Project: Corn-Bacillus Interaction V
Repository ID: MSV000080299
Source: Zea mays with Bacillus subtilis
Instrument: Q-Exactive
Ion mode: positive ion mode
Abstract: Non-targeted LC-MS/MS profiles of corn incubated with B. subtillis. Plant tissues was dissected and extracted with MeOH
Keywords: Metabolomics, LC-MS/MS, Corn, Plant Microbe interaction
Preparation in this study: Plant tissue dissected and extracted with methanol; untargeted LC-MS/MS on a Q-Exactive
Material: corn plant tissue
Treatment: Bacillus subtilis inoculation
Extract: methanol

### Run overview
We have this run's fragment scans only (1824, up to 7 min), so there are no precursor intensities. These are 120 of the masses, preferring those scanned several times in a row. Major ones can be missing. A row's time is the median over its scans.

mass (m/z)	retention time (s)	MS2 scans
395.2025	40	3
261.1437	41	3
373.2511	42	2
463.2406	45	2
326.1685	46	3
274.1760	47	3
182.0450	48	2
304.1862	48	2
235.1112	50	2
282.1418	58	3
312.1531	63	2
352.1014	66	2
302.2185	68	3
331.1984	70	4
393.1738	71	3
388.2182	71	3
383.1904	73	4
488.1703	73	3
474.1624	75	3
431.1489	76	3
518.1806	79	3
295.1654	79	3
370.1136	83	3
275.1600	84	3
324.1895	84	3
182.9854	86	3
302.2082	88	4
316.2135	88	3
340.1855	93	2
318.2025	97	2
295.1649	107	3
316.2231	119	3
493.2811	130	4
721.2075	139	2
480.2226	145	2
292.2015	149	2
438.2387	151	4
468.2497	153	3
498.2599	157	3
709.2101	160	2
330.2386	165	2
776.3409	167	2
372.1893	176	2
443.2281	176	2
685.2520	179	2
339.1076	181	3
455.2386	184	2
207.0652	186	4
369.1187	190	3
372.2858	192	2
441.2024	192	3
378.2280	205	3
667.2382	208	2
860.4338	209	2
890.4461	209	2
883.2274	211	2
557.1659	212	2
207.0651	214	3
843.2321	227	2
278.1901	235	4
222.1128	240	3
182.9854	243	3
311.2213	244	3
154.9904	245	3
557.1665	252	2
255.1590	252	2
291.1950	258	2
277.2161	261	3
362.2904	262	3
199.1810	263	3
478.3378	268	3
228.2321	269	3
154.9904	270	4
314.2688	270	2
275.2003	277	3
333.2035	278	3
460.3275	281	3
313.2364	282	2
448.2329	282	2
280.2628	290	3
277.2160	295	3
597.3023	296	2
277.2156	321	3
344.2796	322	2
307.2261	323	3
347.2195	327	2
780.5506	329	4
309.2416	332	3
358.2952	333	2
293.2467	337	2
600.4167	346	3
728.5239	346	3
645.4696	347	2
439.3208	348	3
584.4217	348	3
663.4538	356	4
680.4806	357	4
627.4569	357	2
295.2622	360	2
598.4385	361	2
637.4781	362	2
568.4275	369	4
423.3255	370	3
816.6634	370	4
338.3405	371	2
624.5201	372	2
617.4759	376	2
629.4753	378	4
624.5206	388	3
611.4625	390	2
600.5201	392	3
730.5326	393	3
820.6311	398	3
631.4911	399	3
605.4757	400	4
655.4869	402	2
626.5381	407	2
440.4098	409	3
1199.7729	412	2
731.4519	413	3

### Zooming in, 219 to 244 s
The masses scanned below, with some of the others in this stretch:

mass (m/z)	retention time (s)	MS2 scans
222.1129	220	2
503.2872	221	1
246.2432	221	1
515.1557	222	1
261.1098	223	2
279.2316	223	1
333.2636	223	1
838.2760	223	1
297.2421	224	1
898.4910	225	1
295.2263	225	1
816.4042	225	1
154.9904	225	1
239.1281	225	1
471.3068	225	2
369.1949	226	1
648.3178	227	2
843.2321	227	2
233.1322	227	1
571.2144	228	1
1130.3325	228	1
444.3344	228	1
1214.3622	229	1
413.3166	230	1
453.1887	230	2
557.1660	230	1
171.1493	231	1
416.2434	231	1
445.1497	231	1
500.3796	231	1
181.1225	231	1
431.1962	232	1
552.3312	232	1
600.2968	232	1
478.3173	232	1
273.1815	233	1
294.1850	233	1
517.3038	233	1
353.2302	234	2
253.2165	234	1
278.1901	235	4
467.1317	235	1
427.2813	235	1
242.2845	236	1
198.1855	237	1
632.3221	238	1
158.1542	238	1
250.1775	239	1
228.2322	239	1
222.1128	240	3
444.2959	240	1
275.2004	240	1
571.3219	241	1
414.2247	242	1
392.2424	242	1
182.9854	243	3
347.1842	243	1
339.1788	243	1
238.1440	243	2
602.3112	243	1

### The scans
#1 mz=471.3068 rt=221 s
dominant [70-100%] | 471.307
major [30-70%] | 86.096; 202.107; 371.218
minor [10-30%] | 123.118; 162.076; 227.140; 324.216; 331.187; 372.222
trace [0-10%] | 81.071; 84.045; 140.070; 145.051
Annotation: Ion formula probably C24H43N2O7+. A better scan would help confirm this.

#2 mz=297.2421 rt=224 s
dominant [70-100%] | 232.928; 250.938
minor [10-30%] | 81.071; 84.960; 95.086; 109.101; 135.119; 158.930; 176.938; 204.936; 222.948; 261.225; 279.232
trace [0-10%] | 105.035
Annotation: Likely inorganic or metal-containing ion.

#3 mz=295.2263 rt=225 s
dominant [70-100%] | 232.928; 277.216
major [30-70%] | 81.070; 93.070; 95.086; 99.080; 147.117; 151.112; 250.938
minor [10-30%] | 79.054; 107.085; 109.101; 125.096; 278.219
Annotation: Peaks explained: 277.216 C18H29O2+, 151.112 C10H15O+, 81.070 C6H9+. Ion formula probably C18H31O3+.

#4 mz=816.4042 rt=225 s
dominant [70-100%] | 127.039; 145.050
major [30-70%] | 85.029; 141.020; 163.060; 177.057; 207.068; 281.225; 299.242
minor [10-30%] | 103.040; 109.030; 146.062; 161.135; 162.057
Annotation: Fragments with one fitting formula: 85.029 C4H5O2+.

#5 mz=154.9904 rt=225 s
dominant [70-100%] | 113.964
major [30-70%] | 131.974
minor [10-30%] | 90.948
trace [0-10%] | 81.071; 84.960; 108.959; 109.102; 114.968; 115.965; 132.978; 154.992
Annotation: Likely inorganic or metal-containing ion.

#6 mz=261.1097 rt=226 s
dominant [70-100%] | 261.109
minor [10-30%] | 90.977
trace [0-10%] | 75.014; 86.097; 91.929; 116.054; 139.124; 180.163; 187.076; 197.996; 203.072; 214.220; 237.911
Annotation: The ion is C13H18NaO4+. This ion alone may not settle the call.

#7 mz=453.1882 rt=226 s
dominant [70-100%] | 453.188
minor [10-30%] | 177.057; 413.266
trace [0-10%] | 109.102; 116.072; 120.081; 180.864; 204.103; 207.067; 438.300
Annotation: Fragments with one fitting formula: 120.081 C8H10N+, 116.072 C5H10NO2+, 109.102 C8H13+. Possible markers: 120.081 (phenylalanine immonium).

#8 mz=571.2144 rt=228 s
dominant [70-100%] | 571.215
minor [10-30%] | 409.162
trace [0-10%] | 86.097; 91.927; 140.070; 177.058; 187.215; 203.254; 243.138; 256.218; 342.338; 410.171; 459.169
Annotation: Neutral losses: C6H10O5 to 409.162. Fragments with one fitting formula: 86.097 C5H12N+.

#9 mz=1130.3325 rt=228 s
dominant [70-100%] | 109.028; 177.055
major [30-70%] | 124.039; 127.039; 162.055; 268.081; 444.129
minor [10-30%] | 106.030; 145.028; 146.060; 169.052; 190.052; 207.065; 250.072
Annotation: Not annotated.

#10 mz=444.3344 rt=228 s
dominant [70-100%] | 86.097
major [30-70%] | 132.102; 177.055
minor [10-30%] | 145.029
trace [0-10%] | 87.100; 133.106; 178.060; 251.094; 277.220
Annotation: Fragments: 177.055 C10H9O3+, 132.102 C6H14NO2+, 86.097 C5H12N+. Ion formula probably C24H46NO6+. Class: Carboxylic acids and derivatives.

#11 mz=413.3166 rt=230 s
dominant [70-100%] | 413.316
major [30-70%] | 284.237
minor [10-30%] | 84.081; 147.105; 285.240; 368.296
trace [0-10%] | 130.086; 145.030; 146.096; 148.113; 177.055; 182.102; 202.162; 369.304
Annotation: Tentative formulas, best first: C26H41N2O2+ 0.42. Neutral losses: CH3NO to 368.296. Fragments with one fitting formula: 148.113 C10H14N+, 146.096 C10H12N+, 84.081 C5H10N+. Possible markers: 84.081 (lysine or pipecolate immonium).

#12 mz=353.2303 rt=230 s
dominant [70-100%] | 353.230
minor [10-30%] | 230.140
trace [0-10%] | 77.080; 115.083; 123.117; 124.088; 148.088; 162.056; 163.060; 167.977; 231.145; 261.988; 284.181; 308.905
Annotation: Ion formula probably C20H33O5+. A better scan would help confirm this.

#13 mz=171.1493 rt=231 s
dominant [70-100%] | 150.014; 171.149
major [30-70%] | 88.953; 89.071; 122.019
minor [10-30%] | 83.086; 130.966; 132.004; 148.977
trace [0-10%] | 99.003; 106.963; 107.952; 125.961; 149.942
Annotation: Ion formula probably C9H19N2O+. The call may need more than this one scan. Some main peaks are unassigned, so the spectrum may be mixed.

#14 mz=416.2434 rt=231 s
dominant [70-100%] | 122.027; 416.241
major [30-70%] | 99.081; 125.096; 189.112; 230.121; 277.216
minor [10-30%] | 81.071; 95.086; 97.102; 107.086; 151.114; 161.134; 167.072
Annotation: Fragments with one fitting formula: 107.086 C8H11+, 99.081 C6H11O+, 97.102 C7H13+, 95.086 C7H11+, 81.071 C6H9+.

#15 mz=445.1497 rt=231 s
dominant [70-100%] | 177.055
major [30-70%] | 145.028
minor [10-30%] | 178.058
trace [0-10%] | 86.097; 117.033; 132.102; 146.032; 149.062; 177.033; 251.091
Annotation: Fragments: 251.091 C13H15O5+, 177.055 C10H9O3+, 145.028 C9H5O2+. Tentatively Diferuloyl glycerol, COc1cc(C=CC(=O)OCC(O)COC(=O)C=Cc2ccc(O)c(OC)c2)ccc1O (C23H24O9, [M+H]+).
Chance of each structure for C23H24O9 [M+H]+: Diferuloyl glycerol, COc1cc(C=CC(=O)OCC(O)COC(=O)C=Cc2ccc(O)c(OC)c2)ccc1O: 0.61 | 1,2-diferuloyl-glycerol, COc1cc(C=CC(=O)OCC(CO)OC(=O)C=Cc2ccc(O)c(OC)c2)ccc1O: 0.26 | none of these: 0.13

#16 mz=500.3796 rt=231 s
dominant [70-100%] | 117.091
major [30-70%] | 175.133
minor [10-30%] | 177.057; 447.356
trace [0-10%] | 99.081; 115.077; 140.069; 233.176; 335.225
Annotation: [M+NH4]+ of C24H50O9, probably PPG (8), CC(O)COC(C)COC(C)COC(C)COC(C)COC(C)COC(C)COC(C)CO.
Chance of each structure for C24H50O9 [M+NH4]+: PPG (8), CC(O)COC(C)COC(C)COC(C)COC(C)COC(C)COC(C)COC(C)CO: 0.75 | OCCCOCCCOCCCOCCCOCCCOCCCOCCCOCCCO: 0.05 | CC(O)COC(C)COC(C)COC(C)COCC(C)OCC(C)OCC(C)OCC(C)O: 0.04 | none of these: 0.16

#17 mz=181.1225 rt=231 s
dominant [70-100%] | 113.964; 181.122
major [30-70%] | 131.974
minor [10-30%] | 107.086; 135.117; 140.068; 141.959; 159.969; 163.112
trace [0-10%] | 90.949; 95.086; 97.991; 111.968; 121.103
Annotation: Fragment formulas: 163.112 C11H15O+, 135.117 C10H15+, 107.086 C8H11+, 95.086 C7H11+. The ion is C11H17O2+. May be an in-source fragment. Some main peaks are unassigned, so the spectrum may be mixed.

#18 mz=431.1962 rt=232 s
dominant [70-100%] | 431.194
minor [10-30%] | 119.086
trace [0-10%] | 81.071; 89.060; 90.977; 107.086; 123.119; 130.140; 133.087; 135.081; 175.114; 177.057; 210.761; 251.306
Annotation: Fragments with one fitting formula: 135.081 C9H11O+, 119.086 C9H11+, 107.086 C8H11+, 89.060 C4H9O2+, 81.071 C6H9+. Possible markers: 89.060 (polyethylene glycol unit).

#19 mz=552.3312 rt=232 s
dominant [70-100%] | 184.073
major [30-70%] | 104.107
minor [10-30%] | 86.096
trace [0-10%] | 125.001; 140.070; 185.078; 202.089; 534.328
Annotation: Peaks explained: 184.073 C5H15NO4P+, 104.107 C5H14NO+. A weak lead: LPC 18:2;O2, C26H50NO9P, [M+H]+.

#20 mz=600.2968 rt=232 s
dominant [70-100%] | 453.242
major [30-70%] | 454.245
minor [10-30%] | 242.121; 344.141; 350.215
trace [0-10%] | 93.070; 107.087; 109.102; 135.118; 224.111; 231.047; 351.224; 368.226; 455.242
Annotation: Fragments with one fitting formula: 109.102 C8H13+, 107.087 C8H11+, 93.070 C7H9+.

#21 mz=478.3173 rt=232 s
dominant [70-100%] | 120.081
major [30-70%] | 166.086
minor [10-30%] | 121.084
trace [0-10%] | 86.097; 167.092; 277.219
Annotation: Fragment formulas: 166.086 C9H12NO2+, 120.081 C8H10N+. Ion C27H44NO6+, likely [M+H]+ of C27H43NO6; structure open.

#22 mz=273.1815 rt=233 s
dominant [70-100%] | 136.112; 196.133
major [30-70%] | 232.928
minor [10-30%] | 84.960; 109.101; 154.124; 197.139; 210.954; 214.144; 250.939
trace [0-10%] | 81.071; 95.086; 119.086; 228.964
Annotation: Ion C13H25N2O4+, likely [M+NH4]+ of C13H21NO4; structure open.

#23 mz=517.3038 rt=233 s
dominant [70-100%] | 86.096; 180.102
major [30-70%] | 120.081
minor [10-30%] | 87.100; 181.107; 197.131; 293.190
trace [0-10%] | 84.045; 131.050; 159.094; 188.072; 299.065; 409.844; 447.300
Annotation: Tentative formulas, best first: C25H46N2O7P+ 0.15. Fragments with one fitting formula: 120.081 C8H10N+, 86.096 C5H12N+. Possible markers: 120.081 (phenylalanine immonium), 86.096 (leucine or isoleucine immonium).

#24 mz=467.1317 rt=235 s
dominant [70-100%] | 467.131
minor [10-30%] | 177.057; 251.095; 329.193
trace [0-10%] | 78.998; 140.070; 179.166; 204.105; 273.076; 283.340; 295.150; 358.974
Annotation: Comes out with scan 15, and together they fit one molecule, C23H24O9, as [M+H]+ there and [M+Na]+ here. So this ion is probably C23H24NaO9+.

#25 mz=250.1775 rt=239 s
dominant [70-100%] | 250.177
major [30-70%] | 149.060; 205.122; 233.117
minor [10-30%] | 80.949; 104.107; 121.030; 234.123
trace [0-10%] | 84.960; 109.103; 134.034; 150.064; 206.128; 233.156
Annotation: The ion is C13H25NNaO2+. This ion alone may not settle the call. Some main peaks are unassigned, so the spectrum may be mixed.

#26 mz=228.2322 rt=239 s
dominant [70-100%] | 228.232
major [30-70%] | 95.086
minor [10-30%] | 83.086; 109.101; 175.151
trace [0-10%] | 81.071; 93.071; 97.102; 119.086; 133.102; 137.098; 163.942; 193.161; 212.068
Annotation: Ion formula probably C14H30NO+.

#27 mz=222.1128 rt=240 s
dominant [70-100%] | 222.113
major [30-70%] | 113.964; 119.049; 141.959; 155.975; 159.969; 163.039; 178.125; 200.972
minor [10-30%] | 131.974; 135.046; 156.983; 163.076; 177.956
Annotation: Ion formula probably C12H16NO3+. A better scan would help confirm this. Some main peaks are unassigned, so the spectrum may be mixed.

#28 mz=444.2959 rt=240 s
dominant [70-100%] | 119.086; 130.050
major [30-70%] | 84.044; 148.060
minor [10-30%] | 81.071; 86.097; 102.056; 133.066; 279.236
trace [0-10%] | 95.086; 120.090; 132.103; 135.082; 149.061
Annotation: [M+H]+ of C23H41NO7; a weak lead is 2-(17-carboxyheptadecanoylamino)pentanedioic acid, O=C(O)CCCCCCCCCCCCCCCCC(=O)NC(CCC(=O)O)C(=O)O or something close to it. Class: Carboxylic acids and derivatives. A better scan would help confirm this.
Chance of each structure for C23H41NO7 [M+H]+: 2-(17-carboxyheptadecanoylamino)pentanedioic acid, O=C(O)CCCCCCCCCCCCCCCCC(=O)NC(CCC(=O)O)C(=O)O: 0.11 | O=C(O)CCC(NC(=O)CCCCCCCC1OC1CCCCCCCCO)C(=O)O (in silico): 0.04 | none of these: 0.85

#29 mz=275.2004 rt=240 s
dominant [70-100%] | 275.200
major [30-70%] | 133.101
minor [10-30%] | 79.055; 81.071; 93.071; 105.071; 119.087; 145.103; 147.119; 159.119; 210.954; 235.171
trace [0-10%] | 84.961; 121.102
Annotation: The ion is C18H27O2+. A better scan would help confirm this.

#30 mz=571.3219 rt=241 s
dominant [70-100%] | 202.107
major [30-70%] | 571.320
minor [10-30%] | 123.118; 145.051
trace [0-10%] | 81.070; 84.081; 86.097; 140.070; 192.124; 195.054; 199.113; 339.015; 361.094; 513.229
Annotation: Fragments with one fitting formula: 86.097 C5H12N+, 81.070 C6H9+.

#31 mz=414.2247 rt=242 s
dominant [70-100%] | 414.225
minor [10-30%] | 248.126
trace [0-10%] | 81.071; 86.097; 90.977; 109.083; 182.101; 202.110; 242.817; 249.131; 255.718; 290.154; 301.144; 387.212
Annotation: Assigned product ions: 387.212 C21H32NaO5+, 248.126 C12H19NNaO3+, 81.071 C6H9+. Ion formula probably C22H33NNaO5+.
Chance of each structure for C22H33NO5 [M+Na]+: O=C(CC1CCC2(CC1)OOC1(O2)C2CC3CC(C2)CC1C3)N1CCOCC1: 0.18 | O=C(CC1CCCC2(C1)OOC1(O2)C2CC3CC(C2)CC1C3)N1CCOCC1: 0.11 | none of these: 0.71

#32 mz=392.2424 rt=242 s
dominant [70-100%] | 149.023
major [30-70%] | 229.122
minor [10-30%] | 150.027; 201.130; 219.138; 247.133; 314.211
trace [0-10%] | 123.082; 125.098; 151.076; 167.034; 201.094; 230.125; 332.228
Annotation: Ion formula probably C22H34NO5+. This ion alone may not settle the call.

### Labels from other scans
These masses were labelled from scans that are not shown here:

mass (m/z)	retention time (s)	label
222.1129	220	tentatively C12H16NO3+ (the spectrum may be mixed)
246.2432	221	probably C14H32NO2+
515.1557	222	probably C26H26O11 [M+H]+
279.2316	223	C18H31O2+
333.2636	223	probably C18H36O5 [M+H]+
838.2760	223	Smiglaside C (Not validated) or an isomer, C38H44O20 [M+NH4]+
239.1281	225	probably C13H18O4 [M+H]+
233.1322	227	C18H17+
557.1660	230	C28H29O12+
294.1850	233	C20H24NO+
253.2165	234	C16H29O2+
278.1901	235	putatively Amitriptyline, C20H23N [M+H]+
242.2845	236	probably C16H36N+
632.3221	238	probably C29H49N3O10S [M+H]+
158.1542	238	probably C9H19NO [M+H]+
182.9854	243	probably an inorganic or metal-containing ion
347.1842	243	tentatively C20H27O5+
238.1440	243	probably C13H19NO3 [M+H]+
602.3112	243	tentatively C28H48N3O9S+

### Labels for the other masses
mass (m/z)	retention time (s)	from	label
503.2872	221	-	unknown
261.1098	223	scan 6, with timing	probably [M+Na]+ of the molecule that gives 239.1281 (C13H18O4)
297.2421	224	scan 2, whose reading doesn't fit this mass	unknown
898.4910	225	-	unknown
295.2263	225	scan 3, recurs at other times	tentatively C18H31O3+ (perhaps background, or a peak's tail)
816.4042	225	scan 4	unknown
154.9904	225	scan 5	probably an inorganic or metal-containing ion
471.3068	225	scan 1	tentatively C24H43N2O7+
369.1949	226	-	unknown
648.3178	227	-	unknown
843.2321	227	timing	probably [M+Na]+ of the molecule that gives 838.2760 (Smiglaside C (Not validated) or an isomer)
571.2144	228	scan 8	unknown
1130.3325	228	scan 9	unknown
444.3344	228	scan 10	tentatively C24H46NO6+
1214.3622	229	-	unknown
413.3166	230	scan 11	unknown
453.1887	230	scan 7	unknown
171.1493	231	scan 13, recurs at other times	tentatively C9H19N2O+ (the spectrum may be mixed) (perhaps background, or a peak's tail)
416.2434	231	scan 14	unknown
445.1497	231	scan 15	tentatively Diferuloyl glycerol, C23H24O9 [M+H]+
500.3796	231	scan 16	likely PPG (8), C24H50O9 [M+NH4]+, usually a lab contaminant
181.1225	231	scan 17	probably C11H17O2+ (the spectrum may be mixed)
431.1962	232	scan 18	unknown
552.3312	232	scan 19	tentatively LPC 18:2;O2, C26H50NO9P [M+H]+
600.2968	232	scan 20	unknown
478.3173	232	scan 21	probably C27H43NO6 [M+H]+
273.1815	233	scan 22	probably C13H21NO4 [M+NH4]+
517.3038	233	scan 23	unknown
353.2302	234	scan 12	tentatively C20H33O5+
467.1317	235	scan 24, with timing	probably [M+Na]+ of the molecule that gives 445.1497 (tentatively Diferuloyl glycerol)
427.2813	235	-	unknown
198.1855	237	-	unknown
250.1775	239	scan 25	probably C13H25NNaO2+ (the spectrum may be mixed)
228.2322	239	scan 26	tentatively C14H30NO+
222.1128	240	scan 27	tentatively C12H16NO3+ (the spectrum may be mixed)
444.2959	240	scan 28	tentatively 2-(17-carboxyheptadecanoylamino)pentanedioic acid or an isomer, C23H41NO7 [M+H]+
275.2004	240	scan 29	probably C18H27O2+
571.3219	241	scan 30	unknown
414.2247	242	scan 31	tentatively C22H33NNaO5+
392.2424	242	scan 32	tentatively C22H34NO5+
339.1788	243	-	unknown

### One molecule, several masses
- At 223 s, 2 masses probably come from one molecule, Smiglaside C (Not validated) or an isomer (C38H44O20): 838.2760 [M+NH4]+ and 843.2321 [M+Na]+.
- At 225 s, 2 masses probably come from one molecule, C13H18O4: 239.1281 [M+H]+ and 261.1098 [M+Na]+.
- At 231 s, 2 masses probably come from one molecule, tentatively Diferuloyl glycerol (C23H24O9): 445.1497 [M+H]+ and 467.1317 [M+Na]+.